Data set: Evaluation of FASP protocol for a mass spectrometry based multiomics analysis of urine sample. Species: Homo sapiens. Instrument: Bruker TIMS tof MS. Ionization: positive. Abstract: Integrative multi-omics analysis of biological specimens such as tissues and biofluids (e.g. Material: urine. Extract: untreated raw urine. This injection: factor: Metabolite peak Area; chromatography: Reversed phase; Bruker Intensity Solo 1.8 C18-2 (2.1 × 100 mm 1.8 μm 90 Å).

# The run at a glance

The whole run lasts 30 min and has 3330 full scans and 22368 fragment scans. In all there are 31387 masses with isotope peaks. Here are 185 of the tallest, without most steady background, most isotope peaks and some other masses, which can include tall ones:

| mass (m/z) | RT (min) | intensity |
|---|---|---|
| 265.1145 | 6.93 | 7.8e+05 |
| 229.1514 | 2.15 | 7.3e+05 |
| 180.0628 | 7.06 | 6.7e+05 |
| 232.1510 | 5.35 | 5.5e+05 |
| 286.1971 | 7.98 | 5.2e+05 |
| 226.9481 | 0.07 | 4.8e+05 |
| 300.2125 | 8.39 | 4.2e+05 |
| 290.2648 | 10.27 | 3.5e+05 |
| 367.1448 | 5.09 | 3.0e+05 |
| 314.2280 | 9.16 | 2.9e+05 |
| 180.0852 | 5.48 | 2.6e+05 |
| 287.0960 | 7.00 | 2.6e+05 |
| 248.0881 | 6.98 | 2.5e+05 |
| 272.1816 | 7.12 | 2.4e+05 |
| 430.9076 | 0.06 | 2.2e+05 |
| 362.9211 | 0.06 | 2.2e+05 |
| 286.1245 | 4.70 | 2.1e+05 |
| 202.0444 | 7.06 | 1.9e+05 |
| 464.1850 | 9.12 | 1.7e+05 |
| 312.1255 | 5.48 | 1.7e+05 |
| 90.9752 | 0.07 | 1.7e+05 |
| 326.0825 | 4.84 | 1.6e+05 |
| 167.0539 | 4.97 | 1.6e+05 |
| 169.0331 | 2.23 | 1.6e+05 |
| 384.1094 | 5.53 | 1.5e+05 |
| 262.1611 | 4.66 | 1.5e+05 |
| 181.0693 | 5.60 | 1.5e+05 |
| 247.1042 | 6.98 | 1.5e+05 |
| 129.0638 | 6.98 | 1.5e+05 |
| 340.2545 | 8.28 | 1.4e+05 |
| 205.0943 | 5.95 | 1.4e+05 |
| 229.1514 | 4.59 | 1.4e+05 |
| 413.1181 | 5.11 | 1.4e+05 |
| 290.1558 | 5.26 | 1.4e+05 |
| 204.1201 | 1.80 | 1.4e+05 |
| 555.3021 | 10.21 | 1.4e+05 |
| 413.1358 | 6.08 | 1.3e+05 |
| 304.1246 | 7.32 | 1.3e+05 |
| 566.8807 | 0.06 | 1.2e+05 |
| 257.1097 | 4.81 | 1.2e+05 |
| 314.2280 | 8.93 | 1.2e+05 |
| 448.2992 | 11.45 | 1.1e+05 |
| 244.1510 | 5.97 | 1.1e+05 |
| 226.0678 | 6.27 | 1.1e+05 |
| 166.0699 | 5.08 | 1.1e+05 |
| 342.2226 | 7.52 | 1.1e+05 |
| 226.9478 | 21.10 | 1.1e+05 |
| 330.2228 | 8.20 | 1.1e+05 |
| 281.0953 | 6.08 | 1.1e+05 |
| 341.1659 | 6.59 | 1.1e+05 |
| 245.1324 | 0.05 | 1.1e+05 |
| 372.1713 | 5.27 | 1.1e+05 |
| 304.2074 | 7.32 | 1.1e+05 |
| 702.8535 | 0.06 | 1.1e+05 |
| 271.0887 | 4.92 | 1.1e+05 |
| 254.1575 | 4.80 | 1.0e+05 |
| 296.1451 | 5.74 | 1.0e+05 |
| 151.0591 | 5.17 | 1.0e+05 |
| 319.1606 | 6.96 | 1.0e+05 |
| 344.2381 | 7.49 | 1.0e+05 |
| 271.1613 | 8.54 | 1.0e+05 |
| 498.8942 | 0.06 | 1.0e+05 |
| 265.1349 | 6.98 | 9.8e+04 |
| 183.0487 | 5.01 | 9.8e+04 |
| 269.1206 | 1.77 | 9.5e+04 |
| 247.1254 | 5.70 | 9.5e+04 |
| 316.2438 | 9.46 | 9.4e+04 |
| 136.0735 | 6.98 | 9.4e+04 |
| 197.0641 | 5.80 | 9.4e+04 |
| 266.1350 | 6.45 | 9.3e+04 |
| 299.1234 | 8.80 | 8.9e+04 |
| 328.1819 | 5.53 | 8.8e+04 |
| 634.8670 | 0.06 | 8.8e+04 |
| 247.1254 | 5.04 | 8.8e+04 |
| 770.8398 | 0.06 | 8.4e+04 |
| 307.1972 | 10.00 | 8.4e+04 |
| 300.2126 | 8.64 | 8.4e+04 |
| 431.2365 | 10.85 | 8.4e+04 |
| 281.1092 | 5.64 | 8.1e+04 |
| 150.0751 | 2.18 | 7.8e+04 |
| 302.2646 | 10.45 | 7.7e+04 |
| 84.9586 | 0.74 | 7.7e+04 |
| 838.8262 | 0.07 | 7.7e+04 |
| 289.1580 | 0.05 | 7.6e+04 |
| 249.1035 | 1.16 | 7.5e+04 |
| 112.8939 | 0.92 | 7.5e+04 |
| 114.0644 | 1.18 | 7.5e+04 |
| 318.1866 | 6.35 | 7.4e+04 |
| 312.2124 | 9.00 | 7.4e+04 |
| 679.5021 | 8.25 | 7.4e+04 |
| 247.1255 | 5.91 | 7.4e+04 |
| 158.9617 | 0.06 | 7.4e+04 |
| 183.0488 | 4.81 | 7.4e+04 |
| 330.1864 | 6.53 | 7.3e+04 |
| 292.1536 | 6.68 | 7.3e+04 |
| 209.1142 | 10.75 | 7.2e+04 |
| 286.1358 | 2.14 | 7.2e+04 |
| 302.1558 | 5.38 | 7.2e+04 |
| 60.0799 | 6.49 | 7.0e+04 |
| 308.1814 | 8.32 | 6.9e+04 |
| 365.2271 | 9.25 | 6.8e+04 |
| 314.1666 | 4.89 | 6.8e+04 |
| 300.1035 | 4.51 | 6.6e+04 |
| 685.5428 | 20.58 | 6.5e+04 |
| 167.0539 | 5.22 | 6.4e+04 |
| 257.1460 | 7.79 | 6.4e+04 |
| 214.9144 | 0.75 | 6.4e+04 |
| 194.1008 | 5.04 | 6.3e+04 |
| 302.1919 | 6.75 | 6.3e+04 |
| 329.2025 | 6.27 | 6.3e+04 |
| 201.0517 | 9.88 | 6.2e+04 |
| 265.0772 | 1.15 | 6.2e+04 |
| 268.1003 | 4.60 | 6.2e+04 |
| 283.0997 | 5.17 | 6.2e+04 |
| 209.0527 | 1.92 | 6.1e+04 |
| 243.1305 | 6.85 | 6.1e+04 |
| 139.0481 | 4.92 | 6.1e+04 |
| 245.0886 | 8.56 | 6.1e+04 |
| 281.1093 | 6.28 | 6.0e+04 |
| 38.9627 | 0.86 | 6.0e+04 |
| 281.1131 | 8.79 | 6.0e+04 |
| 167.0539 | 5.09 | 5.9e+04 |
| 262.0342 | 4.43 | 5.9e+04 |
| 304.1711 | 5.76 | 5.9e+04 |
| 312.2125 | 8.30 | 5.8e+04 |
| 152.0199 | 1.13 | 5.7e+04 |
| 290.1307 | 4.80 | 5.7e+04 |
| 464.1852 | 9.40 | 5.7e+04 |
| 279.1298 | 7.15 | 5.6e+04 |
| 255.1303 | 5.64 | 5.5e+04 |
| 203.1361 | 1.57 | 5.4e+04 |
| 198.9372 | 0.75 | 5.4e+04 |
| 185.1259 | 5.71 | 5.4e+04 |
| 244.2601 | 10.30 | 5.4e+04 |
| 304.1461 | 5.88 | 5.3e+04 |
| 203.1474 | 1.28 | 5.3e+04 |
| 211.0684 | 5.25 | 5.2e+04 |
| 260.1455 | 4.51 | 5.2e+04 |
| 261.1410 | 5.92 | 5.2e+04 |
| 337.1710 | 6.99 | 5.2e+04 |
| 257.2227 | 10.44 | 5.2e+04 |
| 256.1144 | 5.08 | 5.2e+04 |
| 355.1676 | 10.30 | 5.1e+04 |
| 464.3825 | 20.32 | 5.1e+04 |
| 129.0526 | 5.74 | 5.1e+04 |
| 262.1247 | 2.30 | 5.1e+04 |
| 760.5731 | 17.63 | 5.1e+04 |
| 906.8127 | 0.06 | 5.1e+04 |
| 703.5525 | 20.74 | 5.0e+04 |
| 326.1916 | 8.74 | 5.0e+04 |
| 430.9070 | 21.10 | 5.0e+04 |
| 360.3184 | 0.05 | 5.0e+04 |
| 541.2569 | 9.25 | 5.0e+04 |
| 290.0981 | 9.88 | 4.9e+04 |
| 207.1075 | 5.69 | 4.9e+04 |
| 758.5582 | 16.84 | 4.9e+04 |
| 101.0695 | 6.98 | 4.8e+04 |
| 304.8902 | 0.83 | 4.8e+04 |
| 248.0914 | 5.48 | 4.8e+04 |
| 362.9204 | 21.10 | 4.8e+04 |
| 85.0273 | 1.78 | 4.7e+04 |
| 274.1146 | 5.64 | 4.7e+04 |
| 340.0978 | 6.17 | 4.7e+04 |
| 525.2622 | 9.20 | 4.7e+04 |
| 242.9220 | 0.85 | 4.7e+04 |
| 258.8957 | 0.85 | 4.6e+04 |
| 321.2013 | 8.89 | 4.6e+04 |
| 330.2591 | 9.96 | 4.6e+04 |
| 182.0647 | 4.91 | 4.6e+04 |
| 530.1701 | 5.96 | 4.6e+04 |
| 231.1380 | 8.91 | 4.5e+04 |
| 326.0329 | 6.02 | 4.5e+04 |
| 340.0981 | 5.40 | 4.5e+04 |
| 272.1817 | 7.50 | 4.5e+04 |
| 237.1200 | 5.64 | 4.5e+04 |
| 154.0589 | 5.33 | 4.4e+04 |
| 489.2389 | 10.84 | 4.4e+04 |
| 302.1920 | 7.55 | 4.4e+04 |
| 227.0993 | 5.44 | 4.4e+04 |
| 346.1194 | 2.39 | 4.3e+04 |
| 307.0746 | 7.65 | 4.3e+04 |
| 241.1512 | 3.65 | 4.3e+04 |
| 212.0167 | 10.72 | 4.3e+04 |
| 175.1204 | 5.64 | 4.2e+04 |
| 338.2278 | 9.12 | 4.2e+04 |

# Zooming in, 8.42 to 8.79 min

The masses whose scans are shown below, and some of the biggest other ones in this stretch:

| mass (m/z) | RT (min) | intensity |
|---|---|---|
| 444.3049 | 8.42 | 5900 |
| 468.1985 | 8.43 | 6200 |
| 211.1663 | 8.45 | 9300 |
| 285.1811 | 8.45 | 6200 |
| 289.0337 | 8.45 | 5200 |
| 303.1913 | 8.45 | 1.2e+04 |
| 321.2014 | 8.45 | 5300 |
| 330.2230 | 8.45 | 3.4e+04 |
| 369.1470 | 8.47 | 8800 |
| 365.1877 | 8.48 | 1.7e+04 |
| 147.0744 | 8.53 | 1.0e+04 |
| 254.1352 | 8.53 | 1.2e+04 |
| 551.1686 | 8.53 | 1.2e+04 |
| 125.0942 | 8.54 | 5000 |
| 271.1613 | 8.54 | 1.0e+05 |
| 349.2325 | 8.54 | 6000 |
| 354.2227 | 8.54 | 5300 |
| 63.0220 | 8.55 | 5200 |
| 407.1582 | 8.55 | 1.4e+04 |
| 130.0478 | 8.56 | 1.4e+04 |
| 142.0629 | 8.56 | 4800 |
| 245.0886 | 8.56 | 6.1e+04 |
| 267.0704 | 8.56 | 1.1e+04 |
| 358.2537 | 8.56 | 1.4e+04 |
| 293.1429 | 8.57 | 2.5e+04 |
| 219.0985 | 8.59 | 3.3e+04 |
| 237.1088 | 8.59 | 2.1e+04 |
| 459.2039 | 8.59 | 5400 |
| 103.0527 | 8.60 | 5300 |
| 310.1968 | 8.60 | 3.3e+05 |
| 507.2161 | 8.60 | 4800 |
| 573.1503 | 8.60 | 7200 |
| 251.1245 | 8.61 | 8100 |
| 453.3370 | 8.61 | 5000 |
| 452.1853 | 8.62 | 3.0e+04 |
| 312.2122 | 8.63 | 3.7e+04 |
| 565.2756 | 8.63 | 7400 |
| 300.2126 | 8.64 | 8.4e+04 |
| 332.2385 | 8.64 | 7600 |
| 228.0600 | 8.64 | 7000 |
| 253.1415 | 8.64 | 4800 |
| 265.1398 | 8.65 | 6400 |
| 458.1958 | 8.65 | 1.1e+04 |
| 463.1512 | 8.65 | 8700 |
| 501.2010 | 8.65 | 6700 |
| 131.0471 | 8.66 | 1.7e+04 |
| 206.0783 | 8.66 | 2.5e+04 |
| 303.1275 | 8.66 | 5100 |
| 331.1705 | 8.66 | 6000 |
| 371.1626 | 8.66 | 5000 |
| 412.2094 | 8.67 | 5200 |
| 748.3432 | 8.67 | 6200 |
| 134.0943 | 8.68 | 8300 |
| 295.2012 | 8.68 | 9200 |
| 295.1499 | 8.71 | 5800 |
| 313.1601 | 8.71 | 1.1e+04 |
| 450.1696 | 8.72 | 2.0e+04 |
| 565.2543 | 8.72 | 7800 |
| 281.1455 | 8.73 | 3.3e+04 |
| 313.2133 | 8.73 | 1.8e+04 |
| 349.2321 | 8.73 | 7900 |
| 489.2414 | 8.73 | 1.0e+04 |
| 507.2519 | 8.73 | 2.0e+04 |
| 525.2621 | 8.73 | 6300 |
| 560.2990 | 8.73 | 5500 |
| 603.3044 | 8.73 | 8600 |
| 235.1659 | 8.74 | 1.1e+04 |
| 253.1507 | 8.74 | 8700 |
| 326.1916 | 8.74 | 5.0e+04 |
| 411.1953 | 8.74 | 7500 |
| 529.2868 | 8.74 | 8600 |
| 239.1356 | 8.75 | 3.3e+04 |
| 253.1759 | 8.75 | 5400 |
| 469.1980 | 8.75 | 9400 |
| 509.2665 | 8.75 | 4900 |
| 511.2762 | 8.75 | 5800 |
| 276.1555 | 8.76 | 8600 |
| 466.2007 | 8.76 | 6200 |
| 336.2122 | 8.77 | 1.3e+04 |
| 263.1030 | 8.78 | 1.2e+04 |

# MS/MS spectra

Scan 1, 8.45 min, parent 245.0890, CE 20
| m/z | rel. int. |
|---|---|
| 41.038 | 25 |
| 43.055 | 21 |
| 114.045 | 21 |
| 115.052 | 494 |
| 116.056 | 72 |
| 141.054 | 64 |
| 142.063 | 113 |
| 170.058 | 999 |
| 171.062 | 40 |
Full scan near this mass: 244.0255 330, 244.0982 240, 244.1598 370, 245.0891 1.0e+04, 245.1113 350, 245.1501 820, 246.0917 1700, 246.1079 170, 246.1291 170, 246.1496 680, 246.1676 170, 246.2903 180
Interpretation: C13H13N2O3+; most likely C13H12N2O3 as [M+H]+. No structure assigned. Likely class: Carboxylic acids and derivatives.
Fragment ions: 170.058: C11H8NO+ (loss of C2H5NO2); 142.063: C10H8N+; 141.054: C7H9O3+; 115.052: C9H7+

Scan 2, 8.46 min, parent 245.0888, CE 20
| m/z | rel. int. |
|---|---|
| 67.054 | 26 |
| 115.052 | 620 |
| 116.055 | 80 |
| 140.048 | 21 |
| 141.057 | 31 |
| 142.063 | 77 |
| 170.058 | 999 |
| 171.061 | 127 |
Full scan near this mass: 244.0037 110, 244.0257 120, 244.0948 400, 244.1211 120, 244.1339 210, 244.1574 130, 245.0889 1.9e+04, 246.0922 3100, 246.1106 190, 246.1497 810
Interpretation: C13H13N2O3+; most likely C13H12N2O3 as [M+H]+. No structure assigned. Likely class: Carboxylic acids and derivatives.
Fragment ions: 170.058: C11H8NO+ (loss of C2H5NO2); 142.063: C10H8N+; 115.052: C9H7+

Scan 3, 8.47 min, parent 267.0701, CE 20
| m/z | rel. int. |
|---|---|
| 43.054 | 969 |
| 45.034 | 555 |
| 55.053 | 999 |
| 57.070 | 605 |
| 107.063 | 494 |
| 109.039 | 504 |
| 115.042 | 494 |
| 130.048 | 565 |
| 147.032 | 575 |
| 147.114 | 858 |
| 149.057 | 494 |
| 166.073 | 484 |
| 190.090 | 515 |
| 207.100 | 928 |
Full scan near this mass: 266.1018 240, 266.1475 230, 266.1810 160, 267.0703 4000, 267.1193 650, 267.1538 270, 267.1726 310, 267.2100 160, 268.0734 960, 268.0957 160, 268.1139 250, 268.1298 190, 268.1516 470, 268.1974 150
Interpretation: Elutes with scan 1, and together they fit one molecule, C13H12N2O3, as [M+H]+ there and [M+Na]+ here. The ion is then C13H12N2NaO3+.

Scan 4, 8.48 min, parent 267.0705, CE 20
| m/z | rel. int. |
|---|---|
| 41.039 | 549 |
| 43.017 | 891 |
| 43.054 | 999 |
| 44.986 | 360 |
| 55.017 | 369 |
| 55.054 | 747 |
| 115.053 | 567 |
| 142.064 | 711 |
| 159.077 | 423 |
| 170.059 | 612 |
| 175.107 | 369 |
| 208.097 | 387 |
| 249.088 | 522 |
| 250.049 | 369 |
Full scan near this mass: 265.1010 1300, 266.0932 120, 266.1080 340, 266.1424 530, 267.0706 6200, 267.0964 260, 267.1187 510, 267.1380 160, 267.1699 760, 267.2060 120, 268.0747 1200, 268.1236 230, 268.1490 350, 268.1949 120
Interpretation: Comes out with scan 1, and together they fit one molecule, C13H12N2O3, as [M+H]+ there and [M+Na]+ here. So this ion is probably C13H12N2NaO3+.
Fragment ions: 250.049: C13H9NNaO3+ (loss of NH3); 170.059: C11H8NO+ (loss of C2H4NNaO2); 142.064: C10H8N+; 55.054: C4H7+; 43.054: C3H7+; 43.017: C2H3O+; 41.039: C3H5+

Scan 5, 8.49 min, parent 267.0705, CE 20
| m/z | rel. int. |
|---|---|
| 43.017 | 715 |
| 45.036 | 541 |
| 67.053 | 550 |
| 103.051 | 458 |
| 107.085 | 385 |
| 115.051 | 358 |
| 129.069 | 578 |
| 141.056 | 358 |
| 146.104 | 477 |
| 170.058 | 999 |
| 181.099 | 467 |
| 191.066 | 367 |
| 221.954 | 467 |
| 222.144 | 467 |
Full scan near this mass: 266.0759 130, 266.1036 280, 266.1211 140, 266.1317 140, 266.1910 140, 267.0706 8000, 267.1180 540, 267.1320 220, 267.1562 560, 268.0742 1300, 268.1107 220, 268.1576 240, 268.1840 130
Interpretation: Comes out with scan 1, and together they fit one molecule, C13H12N2O3, as [M+H]+ there and [M+Na]+ here. The ion is then C13H12N2NaO3+.
Fragment ions: 129.069: C10H9+; 43.017: C2H3O+

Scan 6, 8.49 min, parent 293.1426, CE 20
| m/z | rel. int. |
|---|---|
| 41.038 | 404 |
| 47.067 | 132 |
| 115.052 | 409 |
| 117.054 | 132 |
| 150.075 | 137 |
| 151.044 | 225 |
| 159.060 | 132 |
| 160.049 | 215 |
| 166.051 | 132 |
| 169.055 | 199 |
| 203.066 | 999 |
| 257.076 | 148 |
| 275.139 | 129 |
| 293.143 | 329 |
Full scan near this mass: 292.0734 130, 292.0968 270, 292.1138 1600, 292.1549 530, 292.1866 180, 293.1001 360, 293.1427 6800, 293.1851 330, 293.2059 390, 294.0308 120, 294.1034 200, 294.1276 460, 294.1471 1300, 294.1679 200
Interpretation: Tentatively the lipid FA 8:1 amide of glutamine (C13H22N2O4, [M+Na]+). This ion alone may not settle the call.
Fragment ions: 293.143: precursor; 203.066: C10H12NaO3+ (loss of C3H10N2O); 150.075: C5H12NO4+; 41.038: C3H5+

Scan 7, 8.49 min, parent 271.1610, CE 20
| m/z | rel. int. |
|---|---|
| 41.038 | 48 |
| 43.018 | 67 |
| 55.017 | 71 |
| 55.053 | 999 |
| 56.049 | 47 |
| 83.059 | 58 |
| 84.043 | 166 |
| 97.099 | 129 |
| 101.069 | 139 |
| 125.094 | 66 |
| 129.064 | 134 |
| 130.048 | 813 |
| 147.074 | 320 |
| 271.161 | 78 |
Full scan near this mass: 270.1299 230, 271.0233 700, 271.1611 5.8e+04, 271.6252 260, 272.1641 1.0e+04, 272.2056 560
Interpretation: Appears at about the same time as scan 6, and the two masses fit one molecule, C13H22N2O4, as [M+Na]+ there and [M+H]+ here. Tentatively the lipid FA 8:1 amide of glutamine (C13H22N2O4, [M+H]+).
Fragment ions: 271.161: precursor; 147.074: C5H11N2O3+; 130.048: C5H8NO3+; 129.064: C5H9N2O2+; 125.094: C8H13O+; 101.069: C4H9N2O+; 97.099: C7H13+; 84.043: C4H6NO+; 83.059: C4H7N2+; 56.049: C3H6N+; 55.053: C4H7+; 55.017: C3H3O+; 43.018: C2H3O+; 41.038: C3H5+

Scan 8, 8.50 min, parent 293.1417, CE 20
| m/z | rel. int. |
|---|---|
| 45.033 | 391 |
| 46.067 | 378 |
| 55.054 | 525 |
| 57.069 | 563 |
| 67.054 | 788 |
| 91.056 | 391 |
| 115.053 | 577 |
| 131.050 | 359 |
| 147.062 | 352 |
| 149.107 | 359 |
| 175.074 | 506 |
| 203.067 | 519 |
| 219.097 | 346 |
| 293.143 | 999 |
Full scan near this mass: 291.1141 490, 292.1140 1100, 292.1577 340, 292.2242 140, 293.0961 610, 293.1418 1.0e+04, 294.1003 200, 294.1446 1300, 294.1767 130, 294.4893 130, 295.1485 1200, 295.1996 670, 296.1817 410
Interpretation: C13H22N2NaO4+; most likely C13H22N2O4 as [M+Na]+. No structure assigned. This ion alone may not settle the call.
Fragment ions: 293.143: precursor; 219.097: C11H16NaO3+ (loss of C2H6N2O); 203.067: C10H12NaO3+ (loss of C3H10N2O); 175.074: C11H11O2+; 149.107: C9H13N2+; 131.050: C9H7O+; 91.056: C7H7+; 67.054: C5H7+; 57.069: C4H9+; 55.054: C4H7+; 46.067: C2H8N+; 45.033: C2H5O+

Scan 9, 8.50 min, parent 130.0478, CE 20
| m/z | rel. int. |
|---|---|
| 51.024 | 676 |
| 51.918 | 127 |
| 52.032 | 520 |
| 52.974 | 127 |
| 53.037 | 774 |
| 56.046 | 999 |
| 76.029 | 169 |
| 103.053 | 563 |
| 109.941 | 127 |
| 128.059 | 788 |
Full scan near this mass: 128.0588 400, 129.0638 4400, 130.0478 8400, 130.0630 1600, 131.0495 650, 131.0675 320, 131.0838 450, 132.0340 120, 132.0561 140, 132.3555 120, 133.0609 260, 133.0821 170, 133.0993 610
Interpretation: Ion formula C5H8NO3+; adduct and structure open. A better scan would help confirm this.

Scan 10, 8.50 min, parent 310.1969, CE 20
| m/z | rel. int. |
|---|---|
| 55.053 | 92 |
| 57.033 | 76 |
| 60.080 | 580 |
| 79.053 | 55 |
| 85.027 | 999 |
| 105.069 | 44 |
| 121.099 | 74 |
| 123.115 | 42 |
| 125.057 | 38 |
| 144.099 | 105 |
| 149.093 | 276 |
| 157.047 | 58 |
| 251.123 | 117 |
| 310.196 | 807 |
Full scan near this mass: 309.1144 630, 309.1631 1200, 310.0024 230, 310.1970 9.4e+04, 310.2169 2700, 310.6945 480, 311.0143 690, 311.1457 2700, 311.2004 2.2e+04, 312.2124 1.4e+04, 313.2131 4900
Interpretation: Tentatively the lipid CAR 10:3 (C17H27NO4, [M+H]+).
Fragment ions: 310.196: precursor; 123.115: C9H15+; 121.099: C9H13+; 105.069: C8H9+; 85.027: C4H5O2+; 79.053: C6H7+; 60.080: C3H10N+; 57.033: C3H5O+; 55.053: C4H7+

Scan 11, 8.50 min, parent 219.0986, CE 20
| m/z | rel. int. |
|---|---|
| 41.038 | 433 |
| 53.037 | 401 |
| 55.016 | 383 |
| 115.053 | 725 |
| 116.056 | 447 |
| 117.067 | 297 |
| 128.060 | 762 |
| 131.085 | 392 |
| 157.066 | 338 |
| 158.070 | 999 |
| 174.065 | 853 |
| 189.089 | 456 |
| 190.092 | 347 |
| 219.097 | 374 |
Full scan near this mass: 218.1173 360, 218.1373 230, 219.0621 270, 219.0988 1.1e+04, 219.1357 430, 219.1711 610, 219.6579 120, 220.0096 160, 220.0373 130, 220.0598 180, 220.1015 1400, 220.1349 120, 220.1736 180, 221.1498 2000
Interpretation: Elutes with scan 8, whose fragments include this mass, so it may be a piece broken off in the ion source. Going by this scan only: Ion formula C13H15O3+; adduct and structure open. A better scan would help confirm this.
Fragment ions: 189.089: C12H13O2+ (loss of CH2O); 157.066: C11H9O+ (loss of C2H6O2); 131.085: C10H11+ (loss of C3H4O3); 115.053: C9H7+; 55.016: C3H3O+; 53.037: C4H5+; 41.038: C3H5+

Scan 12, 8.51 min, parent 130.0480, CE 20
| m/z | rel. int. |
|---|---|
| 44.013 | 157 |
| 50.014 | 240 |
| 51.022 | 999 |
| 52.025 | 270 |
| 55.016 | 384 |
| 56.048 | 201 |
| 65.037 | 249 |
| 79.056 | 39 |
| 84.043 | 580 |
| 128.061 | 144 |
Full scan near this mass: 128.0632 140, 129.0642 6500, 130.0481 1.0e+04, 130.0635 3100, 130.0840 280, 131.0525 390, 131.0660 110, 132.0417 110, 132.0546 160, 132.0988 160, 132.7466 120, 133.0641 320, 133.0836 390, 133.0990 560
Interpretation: C5H8NO3+; most likely C5H7NO3 as [M+H]+. No structure assigned. A better scan would help confirm this.
Ranked candidates for C5H7NO3 [M+H]+: Pyroglutamic acid, O=C1CCC(C(=O)O)N1 15%; 2-amino-3-oxopent-4-enoic acid, C=CC(=O)C(N)C(=O)O 3%; other 82%
Fragment ions: 84.043: C4H6NO+ (loss of CH2O2); 56.048: C3H6N+ (loss of C2H2O3); 55.016: C3H3O+ (loss of C2H5NO2); 51.022: C4H3+ (loss of CH5NO3); 44.013: CH2NO+ (loss of C4H6O2)

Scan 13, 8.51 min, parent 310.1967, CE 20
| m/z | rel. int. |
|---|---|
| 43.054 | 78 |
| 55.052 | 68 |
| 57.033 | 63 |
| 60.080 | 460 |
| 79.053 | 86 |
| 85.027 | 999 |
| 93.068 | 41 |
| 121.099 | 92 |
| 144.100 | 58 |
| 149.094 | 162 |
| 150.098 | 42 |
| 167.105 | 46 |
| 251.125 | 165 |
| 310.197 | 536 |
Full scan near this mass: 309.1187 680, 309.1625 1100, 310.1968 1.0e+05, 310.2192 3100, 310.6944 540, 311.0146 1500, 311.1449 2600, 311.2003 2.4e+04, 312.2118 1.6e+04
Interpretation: Tentative composition C15H29NNaO4+. This ion alone may not settle the call.
Fragment ions: 310.197: precursor; 251.125: C12H20NaO4+ (loss of C3H9N); 167.105: C10H15O2+; 144.100: C7H14NO2+; 60.080: C3H10N+; 57.033: C3H5O+; 55.052: C4H7+; 43.054: C3H7+

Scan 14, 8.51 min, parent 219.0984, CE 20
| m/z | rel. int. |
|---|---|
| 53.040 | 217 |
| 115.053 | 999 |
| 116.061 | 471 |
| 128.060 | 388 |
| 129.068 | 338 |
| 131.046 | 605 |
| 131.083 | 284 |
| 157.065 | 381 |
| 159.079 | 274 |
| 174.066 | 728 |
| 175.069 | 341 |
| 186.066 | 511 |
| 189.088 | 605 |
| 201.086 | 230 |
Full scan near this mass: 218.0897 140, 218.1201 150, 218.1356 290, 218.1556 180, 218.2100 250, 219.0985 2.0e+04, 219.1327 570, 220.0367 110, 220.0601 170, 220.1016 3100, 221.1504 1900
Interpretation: Appears at about the same time as scan 8, which has this ion among its fragments, so it may be a piece formed before the scan. From this scan alone: Ion formula C13H15O3+; adduct and structure open. A better scan would help confirm this.
Fragment ions: 159.079: C11H11O+ (loss of C2H4O2); 157.065: C11H9O+ (loss of C2H6O2); 131.083: C10H11+ (loss of C3H4O3); 129.068: C10H9+ (loss of C3H6O3); 115.053: C9H7+; 53.040: C4H5+

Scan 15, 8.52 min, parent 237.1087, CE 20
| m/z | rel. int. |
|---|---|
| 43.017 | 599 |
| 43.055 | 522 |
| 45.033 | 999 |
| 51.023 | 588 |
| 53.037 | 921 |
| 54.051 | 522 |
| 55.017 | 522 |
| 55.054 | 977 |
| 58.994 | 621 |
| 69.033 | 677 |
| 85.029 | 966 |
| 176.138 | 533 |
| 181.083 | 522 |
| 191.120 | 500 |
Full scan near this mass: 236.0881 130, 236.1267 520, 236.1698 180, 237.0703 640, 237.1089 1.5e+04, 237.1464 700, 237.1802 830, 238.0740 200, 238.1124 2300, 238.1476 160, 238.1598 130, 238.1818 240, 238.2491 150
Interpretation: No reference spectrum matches. Formula: undetermined. Fragments with one fitting formula: 85.029 C4H5O2+, 55.054 C4H7+, 55.017 C3H3O+, 51.023 C4H3+, 45.033 C2H5O+, 43.055 C3H7+, 43.017 C2H3O+.

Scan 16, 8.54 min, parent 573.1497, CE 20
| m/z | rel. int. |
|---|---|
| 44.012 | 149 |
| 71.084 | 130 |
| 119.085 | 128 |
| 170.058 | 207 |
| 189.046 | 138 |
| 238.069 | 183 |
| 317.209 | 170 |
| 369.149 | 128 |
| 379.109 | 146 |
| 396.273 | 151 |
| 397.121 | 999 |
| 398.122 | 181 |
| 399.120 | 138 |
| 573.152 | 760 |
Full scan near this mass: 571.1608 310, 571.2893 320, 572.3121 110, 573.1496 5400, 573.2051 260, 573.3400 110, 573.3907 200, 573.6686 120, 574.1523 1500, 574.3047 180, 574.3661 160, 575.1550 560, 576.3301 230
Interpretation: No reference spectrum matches. Formula: undetermined. Losses from the precursor: C6H8O6 to 397.121. Fragments with one fitting formula: 71.084 C5H11+.

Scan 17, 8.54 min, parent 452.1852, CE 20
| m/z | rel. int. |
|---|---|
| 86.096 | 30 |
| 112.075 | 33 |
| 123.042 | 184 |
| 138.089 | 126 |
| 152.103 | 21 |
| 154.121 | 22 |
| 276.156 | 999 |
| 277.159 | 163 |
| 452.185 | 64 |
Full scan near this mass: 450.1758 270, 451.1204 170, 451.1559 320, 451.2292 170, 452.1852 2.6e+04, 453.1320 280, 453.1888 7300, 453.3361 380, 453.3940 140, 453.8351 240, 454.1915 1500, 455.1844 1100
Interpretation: C22H30NO9+; most likely C22H29NO9 as [M+H]+. No structure assigned. Likely class: Organooxygen compounds.
Ranked candidates for C22H29NO9 [M+H]+: O=C(O)C1OC(Oc2cc(CCC=CC(=O)N3CCCCC3)ccc2O)C(O)C(O)C1O (in silico) 8%; O=C(O)C1OC(Oc2ccc(CCC=CC(=O)N3CCCCC3)cc2O)C(O)C(O)C1O (in silico) 3%; other 89%
Fragment ions: 452.185: precursor; 276.156: C16H22NO3+; 138.089: C8H12NO+; 123.042: C7H7O2+

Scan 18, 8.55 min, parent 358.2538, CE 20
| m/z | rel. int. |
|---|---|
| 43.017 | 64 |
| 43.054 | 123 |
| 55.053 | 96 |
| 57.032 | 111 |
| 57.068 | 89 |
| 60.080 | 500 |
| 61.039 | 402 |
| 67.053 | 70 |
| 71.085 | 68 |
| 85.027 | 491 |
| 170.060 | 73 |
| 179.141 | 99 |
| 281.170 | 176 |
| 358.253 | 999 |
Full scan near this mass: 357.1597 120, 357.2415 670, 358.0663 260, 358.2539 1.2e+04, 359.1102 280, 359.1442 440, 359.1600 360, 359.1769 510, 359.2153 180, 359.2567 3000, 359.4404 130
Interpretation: Tentative composition C19H36NO5+.
Fragment ions: 358.253: precursor; 281.170: C16H25O4+; 179.141: C12H19O+; 85.027: C4H5O2+; 71.085: C5H11+; 67.053: C5H7+; 60.080: C3H10N+; 57.068: C4H9+; 57.032: C3H5O+; 55.053: C4H7+; 43.054: C3H7+; 43.017: C2H3O+

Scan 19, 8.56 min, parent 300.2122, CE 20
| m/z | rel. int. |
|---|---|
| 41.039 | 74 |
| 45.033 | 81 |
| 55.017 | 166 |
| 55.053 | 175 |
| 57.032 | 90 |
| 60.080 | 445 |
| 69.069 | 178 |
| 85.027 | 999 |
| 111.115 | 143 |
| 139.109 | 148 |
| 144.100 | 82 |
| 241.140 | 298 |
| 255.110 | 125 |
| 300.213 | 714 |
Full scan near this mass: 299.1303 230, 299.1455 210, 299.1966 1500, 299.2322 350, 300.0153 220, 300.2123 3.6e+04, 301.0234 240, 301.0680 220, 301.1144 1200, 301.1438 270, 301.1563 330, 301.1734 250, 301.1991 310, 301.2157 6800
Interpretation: Ion formula C16H30NO4+; adduct and structure open. Likely class: Fatty Acyls.
Fragment ions: 300.213: precursor; 241.140: C13H21O4+ (loss of C3H9N); 144.100: C7H14NO2+; 111.115: C8H15+; 85.027: C4H5O2+; 69.069: C5H9+; 60.080: C3H10N+; 57.032: C3H5O+; 55.053: C4H7+; 55.017: C3H3O+; 45.033: C2H5O+; 41.039: C3H5+

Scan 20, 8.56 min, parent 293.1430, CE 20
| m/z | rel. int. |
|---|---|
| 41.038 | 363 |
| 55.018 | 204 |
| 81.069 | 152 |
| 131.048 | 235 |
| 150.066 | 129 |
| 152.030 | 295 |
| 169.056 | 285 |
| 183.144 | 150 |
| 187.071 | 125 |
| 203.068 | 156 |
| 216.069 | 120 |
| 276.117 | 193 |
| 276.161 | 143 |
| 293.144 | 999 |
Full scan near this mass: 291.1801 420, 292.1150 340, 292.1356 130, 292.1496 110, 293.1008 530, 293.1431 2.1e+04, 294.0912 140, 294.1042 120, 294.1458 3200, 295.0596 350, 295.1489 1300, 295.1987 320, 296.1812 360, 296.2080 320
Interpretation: Tentatively the lipid FA 8:1 amide of glutamine (C13H22N2O4, [M+Na]+). This ion alone may not settle the call.
Fragment ions: 293.144: precursor; 276.117: C13H19NNaO4+ (loss of NH3); 203.068: C10H12NaO3+ (loss of C3H10N2O); 169.056: C5H10N2NaO3+; 152.030: C5H7NNaO3+; 81.069: C6H9+; 55.018: C3H3O+; 41.038: C3H5+

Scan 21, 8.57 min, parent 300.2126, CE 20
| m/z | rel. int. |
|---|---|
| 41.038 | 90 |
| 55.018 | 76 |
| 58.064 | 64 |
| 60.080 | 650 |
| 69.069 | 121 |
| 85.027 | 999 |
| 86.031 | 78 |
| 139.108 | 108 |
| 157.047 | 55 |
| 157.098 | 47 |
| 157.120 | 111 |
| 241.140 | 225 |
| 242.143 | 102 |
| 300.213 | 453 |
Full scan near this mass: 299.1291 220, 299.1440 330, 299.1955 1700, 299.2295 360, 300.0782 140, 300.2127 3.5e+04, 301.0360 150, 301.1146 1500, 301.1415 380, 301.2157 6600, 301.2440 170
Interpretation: Ion formula C16H30NO4+; adduct and structure open. Likely class: Fatty Acyls.
Fragment ions: 300.213: precursor; 241.140: C13H21O4+ (loss of C3H9N); 157.120: C9H17O2+; 85.027: C4H5O2+; 69.069: C5H9+; 60.080: C3H10N+; 58.064: C3H8N+; 55.018: C3H3O+; 41.038: C3H5+

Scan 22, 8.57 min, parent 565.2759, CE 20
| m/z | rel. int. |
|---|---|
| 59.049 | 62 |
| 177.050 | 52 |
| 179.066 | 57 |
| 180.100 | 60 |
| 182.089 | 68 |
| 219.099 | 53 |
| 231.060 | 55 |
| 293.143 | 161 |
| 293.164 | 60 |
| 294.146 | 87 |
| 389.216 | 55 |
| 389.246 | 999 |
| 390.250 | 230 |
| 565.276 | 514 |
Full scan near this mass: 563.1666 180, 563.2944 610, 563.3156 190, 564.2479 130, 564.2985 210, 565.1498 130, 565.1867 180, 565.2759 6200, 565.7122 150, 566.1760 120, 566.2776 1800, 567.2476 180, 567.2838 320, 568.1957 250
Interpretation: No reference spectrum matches. Formula: undetermined. Losses from the precursor: C6H8O6 to 389.246. Fragments with one fitting formula: 59.049 C3H7O+.

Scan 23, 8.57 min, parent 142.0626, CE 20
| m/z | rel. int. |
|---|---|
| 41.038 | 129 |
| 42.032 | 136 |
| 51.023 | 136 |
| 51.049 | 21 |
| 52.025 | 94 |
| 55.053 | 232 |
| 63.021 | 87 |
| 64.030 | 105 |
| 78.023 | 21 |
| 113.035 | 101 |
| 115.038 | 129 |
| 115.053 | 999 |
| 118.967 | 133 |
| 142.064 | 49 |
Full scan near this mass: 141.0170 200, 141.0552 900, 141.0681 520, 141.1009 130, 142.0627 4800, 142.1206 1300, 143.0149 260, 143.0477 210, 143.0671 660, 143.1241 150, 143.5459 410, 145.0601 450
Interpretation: Elutes with scan 1, which has this ion among its fragments, so it may be a piece broken off in the ion source. Going by this scan only: Tentative composition C10H8N+. A better scan would help confirm this.
Fragment ions: 142.064: precursor; 115.053: C9H7+ (loss of HCN); 63.021: C5H3+ (loss of C5H5N); 51.023: C4H3+ (loss of C6H5N); 42.032: C2H4N+

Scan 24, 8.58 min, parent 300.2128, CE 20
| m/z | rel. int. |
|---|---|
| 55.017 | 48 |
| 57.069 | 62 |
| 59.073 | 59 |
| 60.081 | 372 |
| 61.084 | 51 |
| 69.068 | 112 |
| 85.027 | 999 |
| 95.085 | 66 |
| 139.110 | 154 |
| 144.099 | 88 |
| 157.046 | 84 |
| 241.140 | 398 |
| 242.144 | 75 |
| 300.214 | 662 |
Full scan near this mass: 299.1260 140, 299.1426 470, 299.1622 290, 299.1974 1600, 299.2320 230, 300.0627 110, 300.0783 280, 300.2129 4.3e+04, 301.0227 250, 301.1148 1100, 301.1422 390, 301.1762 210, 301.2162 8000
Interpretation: Ion formula C16H30NO4+; adduct and structure open. Likely class: Fatty Acyls.
Fragment ions: 300.214: precursor; 241.140: C13H21O4+ (loss of C3H9N); 144.099: C7H14NO2+; 139.110: C9H15O+; 95.085: C7H11+; 85.027: C4H5O2+; 69.068: C5H9+; 60.081: C3H10N+; 57.069: C4H9+; 55.017: C3H3O+

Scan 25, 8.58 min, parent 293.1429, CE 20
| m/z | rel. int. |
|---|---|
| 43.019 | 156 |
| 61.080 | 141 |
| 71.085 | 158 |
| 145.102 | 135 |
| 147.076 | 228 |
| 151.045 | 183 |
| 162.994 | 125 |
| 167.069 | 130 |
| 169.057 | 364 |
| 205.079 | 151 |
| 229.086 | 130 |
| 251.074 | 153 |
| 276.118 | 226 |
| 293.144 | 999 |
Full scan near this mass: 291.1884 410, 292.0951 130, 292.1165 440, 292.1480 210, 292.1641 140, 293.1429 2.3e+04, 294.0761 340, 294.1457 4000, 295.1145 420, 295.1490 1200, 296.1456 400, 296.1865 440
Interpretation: Ion formula C13H22N2NaO4+; adduct and structure open. Likely class: Carboxylic acids and derivatives. This ion alone may not settle the call.
Fragment ions: 293.144: precursor; 276.118: C13H19NNaO4+ (loss of NH3); 169.057: C5H10N2NaO3+; 167.069: C9H11O3+; 151.045: C5H8N2NaO2+; 145.102: C11H13+; 71.085: C5H11+; 43.019: C2H3O+

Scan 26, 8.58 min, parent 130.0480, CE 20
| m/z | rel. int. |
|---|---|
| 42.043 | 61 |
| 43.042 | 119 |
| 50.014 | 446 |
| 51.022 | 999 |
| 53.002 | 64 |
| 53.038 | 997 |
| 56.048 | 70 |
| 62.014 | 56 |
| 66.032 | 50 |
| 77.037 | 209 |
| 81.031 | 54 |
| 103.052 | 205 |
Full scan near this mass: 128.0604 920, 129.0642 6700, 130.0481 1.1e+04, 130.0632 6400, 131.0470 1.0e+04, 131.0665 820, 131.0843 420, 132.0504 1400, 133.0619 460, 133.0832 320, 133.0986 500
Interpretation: C5H8NO3+; most likely C5H7NO3 as [M+H]+. No structure assigned. Likely class: Carboxylic acids and derivatives.
Ranked candidates for C5H7NO3 [M+H]+: Pyroglutamic acid, O=C1CCC(C(=O)O)N1 10%; 4-hydroxy-2,3-dihydro-1H-pyrrole-2-carboxylic acid, O=C(O)C1CC(O)=CN1 4%; other 86%
Fragment ions: 66.032: C4H4N+ (loss of CH2O2 + H2O); 56.048: C3H6N+ (loss of C2H2O3); 53.038: C4H5+ (loss of CH3NO3); 53.002: C3HO+ (loss of C2H7NO2); 51.022: C4H3+ (loss of CH5NO3)

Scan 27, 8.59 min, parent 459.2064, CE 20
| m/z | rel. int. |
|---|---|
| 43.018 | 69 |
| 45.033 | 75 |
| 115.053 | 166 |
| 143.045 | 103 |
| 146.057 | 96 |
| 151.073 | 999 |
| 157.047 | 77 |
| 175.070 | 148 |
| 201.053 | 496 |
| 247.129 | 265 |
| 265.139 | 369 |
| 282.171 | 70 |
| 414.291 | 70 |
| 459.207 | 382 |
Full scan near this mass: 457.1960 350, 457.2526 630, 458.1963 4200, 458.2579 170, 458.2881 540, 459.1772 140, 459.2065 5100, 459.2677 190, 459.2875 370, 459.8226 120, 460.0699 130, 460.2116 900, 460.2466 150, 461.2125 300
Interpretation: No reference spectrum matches. Ranked ion formulas (unconfirmed): C19H31N4O9+ 0.15. Fragments with one fitting formula: 45.033 C2H5O+, 43.018 C2H3O+.

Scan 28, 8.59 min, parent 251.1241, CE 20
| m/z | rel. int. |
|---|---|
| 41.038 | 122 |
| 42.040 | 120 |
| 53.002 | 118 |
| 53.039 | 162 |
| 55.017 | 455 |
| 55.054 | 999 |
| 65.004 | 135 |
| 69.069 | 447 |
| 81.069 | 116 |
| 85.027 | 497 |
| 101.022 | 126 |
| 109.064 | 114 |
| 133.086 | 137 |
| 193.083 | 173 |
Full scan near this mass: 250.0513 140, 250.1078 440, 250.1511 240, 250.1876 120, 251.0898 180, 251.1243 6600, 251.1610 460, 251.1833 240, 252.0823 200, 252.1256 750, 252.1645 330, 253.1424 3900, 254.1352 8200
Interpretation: Tentative composition C14H19O4+. A better scan would help confirm this.
Fragment ions: 109.064: C7H9O+; 101.022: C4H5O3+; 85.027: C4H5O2+; 81.069: C6H9+; 69.069: C5H9+; 55.054: C4H7+; 55.017: C3H3O+; 53.039: C4H5+; 53.002: C3HO+; 41.038: C3H5+

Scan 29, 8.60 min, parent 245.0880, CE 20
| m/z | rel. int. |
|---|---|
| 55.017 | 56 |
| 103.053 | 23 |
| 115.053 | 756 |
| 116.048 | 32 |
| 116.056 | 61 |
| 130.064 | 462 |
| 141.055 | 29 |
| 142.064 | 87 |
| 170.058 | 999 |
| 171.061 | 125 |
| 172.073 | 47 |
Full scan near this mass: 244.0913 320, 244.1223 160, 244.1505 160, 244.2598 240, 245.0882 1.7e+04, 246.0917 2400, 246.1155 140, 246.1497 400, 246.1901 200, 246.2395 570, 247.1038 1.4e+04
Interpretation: C13H13N2O3+; most likely C13H12N2O3 as [M+H]+. No structure assigned. Likely class: Carboxylic acids and derivatives.
Fragment ions: 170.058: C11H8NO+ (loss of C2H5NO2); 142.064: C10H8N+; 130.064: C9H8N+; 115.053: C9H7+; 55.017: C3H3O+

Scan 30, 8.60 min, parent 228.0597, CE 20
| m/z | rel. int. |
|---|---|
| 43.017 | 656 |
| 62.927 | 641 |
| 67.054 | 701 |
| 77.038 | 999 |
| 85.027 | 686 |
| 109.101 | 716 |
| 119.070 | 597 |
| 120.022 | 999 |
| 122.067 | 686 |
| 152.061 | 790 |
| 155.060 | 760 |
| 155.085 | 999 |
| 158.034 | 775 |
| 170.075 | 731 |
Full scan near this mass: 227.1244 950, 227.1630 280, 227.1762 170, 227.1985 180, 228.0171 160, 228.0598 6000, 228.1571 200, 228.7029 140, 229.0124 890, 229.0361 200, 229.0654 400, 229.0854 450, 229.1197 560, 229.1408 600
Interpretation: Ion formula C11H11NNaO3+; adduct and structure open. This ion alone may not settle the call.

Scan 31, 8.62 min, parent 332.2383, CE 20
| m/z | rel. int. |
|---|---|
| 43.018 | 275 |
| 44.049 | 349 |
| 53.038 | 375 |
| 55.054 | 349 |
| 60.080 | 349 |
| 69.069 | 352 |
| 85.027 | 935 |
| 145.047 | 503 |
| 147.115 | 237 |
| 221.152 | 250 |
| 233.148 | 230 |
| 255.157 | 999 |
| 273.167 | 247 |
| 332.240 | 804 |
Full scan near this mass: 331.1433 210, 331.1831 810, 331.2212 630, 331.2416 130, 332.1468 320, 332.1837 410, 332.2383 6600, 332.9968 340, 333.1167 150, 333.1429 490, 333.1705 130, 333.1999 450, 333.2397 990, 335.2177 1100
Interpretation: Tentative composition C17H34NO5+. A better scan would help confirm this.
Fragment ions: 332.240: precursor; 273.167: C14H25O5+ (loss of C3H9N); 255.157: C14H23O4+; 221.152: C14H21O2+; 147.115: C11H15+; 145.047: C6H9O4+; 85.027: C4H5O2+; 69.069: C5H9+; 60.080: C3H10N+; 55.054: C4H7+; 53.038: C4H5+; 44.049: C2H6N+; 43.018: C2H3O+

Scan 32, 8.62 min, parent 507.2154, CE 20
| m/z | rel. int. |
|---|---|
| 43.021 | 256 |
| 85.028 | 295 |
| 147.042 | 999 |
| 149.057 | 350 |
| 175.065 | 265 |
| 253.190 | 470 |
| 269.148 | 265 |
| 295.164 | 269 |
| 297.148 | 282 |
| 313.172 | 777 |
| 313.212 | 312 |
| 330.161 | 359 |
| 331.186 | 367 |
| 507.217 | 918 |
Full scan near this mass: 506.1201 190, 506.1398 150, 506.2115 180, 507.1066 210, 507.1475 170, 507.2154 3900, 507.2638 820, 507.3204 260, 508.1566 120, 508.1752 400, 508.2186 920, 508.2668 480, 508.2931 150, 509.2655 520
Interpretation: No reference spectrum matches. Formula: undetermined. Losses from the precursor: C6H8O6 to 331.186.

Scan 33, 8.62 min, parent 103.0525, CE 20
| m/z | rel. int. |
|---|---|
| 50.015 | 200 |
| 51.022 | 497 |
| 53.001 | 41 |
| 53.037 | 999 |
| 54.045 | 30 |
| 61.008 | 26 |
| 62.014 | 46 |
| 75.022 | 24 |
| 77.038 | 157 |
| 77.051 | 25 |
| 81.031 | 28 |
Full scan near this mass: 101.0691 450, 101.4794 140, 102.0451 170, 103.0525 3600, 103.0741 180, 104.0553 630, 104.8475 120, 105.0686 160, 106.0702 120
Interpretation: Tentative composition C8H7+.
Fragment ions: 77.038: C6H5+ (loss of C2H2); 53.037: C4H5+ (loss of C4H2); 51.022: C4H3+ (loss of C4H4)

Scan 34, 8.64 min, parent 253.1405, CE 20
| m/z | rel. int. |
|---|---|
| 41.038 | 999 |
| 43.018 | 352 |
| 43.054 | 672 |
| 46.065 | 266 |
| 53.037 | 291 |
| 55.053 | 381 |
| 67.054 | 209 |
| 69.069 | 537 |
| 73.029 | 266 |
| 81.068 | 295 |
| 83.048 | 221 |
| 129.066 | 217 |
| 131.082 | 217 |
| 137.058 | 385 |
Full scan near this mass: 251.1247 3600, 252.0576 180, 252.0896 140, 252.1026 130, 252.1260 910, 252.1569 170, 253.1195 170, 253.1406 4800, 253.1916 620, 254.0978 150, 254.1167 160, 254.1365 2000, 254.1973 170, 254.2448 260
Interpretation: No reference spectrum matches. Formula: undetermined. Fragments with one fitting formula: 73.029 C3H5O2+, 69.069 C5H9+, 55.053 C4H7+, 46.065 C2H8N+, 43.054 C3H7+, 43.018 C2H3O+, 41.038 C3H5+.

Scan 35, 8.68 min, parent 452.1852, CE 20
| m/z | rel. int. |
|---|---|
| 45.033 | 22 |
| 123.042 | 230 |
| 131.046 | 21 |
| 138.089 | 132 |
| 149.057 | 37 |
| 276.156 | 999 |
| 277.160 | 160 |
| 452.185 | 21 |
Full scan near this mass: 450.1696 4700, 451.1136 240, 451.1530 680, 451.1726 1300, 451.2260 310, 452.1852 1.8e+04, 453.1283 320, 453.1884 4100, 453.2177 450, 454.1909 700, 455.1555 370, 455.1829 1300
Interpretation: C22H30NO9+; most likely C22H29NO9 as [M+H]+. No structure assigned. Likely class: Organooxygen compounds.
Ranked candidates for C22H29NO9 [M+H]+: O=C(O)C1OC(Oc2cc(CCC=CC(=O)N3CCCCC3)ccc2O)C(O)C(O)C1O (in silico) 8%; O=C(O)C1OC(Oc2ccc(CCC=CC(=O)N3CCCCC3)cc2O)C(O)C(O)C1O (in silico) 3%; other 89%
Fragment ions: 452.185: precursor; 138.089: C8H12NO+; 123.042: C7H7O2+

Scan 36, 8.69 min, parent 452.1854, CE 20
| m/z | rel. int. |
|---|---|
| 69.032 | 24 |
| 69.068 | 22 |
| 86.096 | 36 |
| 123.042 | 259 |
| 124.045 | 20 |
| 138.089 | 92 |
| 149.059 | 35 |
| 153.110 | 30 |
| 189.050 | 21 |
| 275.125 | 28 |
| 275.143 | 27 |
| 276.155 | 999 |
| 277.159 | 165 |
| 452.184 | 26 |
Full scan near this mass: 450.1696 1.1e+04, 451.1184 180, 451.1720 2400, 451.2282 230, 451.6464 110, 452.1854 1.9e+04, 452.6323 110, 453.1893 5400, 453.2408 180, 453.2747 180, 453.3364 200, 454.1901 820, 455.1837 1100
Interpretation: Ion formula C22H30NO9+; adduct and structure open. Likely class: Organooxygen compounds.
Fragment ions: 138.089: C8H12NO+; 123.042: C7H7O2+

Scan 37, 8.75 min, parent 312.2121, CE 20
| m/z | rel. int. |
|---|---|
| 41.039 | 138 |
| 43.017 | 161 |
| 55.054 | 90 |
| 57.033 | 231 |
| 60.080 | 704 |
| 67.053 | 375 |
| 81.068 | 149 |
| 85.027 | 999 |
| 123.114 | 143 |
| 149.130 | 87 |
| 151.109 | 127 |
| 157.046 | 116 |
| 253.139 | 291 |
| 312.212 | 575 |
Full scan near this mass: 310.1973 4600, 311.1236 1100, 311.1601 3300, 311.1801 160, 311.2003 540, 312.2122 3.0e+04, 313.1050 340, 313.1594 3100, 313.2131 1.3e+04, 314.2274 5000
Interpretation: Ion formula C17H30NO4+; adduct and structure open. Likely class: Fatty Acyls.
Fragment ions: 312.212: precursor; 253.139: C14H21O4+ (loss of C3H9N); 151.109: C10H15O+; 149.130: C11H17+; 85.027: C4H5O2+; 81.068: C6H9+; 67.053: C5H7+; 60.080: C3H10N+; 57.033: C3H5O+; 55.054: C4H7+; 43.017: C2H3O+; 41.039: C3H5+

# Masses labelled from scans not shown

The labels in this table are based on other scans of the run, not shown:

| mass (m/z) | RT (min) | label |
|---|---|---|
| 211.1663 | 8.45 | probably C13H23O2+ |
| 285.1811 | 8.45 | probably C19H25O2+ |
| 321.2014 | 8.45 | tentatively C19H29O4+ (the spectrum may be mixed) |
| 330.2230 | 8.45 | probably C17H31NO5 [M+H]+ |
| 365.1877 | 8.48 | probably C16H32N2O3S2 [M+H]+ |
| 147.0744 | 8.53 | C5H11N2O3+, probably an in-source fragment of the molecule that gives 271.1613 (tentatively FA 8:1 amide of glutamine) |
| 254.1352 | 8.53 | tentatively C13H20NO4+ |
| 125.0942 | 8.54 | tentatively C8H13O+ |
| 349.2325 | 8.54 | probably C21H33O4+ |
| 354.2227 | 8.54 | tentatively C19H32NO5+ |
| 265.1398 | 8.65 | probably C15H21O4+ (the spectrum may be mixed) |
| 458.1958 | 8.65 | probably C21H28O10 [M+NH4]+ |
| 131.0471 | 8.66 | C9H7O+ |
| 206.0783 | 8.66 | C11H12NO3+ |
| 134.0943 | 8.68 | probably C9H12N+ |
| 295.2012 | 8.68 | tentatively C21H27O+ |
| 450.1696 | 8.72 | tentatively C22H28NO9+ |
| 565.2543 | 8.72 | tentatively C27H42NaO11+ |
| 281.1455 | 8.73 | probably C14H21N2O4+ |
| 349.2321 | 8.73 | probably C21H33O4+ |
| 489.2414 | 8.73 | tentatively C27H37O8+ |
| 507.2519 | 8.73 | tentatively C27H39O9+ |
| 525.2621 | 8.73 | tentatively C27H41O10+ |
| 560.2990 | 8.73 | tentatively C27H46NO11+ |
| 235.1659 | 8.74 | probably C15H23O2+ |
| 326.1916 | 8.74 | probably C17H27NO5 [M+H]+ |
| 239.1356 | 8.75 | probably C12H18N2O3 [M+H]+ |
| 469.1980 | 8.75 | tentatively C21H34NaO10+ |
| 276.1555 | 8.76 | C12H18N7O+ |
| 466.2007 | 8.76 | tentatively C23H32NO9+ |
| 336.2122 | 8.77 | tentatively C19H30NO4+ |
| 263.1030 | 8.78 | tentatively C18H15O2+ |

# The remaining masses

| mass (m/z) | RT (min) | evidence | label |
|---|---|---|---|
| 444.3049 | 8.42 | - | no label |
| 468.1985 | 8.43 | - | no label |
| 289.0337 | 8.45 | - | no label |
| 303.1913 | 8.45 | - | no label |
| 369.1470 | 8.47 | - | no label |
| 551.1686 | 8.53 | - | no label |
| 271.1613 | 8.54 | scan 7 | tentatively FA 8:1 amide of glutamine, C13H22N2O4 [M+H]+ |
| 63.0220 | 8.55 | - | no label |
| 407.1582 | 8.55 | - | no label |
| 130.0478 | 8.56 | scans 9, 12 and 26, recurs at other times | probably C5H7NO3 [M+H]+ (perhaps background, or a peak's tail) |
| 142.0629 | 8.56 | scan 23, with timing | C10H8N+, probably an in-source fragment of the molecule that gives 245.0886 (C13H12N2O3) |
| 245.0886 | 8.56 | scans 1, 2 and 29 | probably C13H12N2O3 [M+H]+ |
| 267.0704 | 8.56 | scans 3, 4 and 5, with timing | probably [M+Na]+ of the molecule that gives 245.0886 (C13H12N2O3) |
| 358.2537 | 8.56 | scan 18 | tentatively C19H36NO5+ |
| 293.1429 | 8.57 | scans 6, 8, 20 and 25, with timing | probably [M+Na]+ of the molecule that gives 271.1613 (tentatively FA 8:1 amide of glutamine) |
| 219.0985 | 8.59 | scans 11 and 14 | probably C13H15O3+ |
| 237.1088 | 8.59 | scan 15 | no label |
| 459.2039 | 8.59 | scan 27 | no label |
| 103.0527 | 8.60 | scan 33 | tentatively C8H7+ |
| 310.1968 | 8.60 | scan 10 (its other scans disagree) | tentatively CAR 10:3, C17H27NO4 [M+H]+ |
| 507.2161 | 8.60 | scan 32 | no label |
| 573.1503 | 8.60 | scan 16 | no label |
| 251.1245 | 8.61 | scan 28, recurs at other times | tentatively C14H19O4+ (perhaps background, or a peak's tail) |
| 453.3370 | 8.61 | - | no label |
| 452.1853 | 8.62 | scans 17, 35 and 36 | probably C22H29NO9 [M+H]+ |
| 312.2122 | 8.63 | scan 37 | C17H30NO4+ |
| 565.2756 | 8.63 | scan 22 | no label |
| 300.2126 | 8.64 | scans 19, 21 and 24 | C16H30NO4+ |
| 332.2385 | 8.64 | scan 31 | tentatively C17H34NO5+ |
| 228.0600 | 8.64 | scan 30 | probably C11H11NNaO3+ |
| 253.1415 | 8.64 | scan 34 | no label |
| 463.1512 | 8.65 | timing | probably [M+Na]+ of the molecule that gives 458.1958 (C21H28O10) |
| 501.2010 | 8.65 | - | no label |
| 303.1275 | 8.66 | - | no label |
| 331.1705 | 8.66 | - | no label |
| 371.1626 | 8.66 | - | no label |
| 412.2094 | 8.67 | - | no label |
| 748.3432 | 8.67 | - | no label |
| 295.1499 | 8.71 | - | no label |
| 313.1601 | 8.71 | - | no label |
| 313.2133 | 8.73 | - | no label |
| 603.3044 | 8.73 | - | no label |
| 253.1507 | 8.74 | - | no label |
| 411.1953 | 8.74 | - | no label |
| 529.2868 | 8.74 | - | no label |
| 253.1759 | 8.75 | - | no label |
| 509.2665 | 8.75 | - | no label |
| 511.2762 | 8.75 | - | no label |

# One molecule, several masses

- At 8.54 min, 3 masses probably come from one molecule, tentatively FA 8:1 amide of glutamine (C13H22N2O4): 271.1613 [M+H]+, 293.1429 [M+Na]+ and 147.0744 fragment.
- At 8.56 min, 3 masses probably come from one molecule, C13H12N2O3: 245.0886 [M+H]+, 267.0704 [M+Na]+ and 142.0629 fragment.
- At 8.65 min, 2 masses probably come from one molecule, C21H28O10: 458.1958 [M+NH4]+ and 463.1512 [M+Na]+.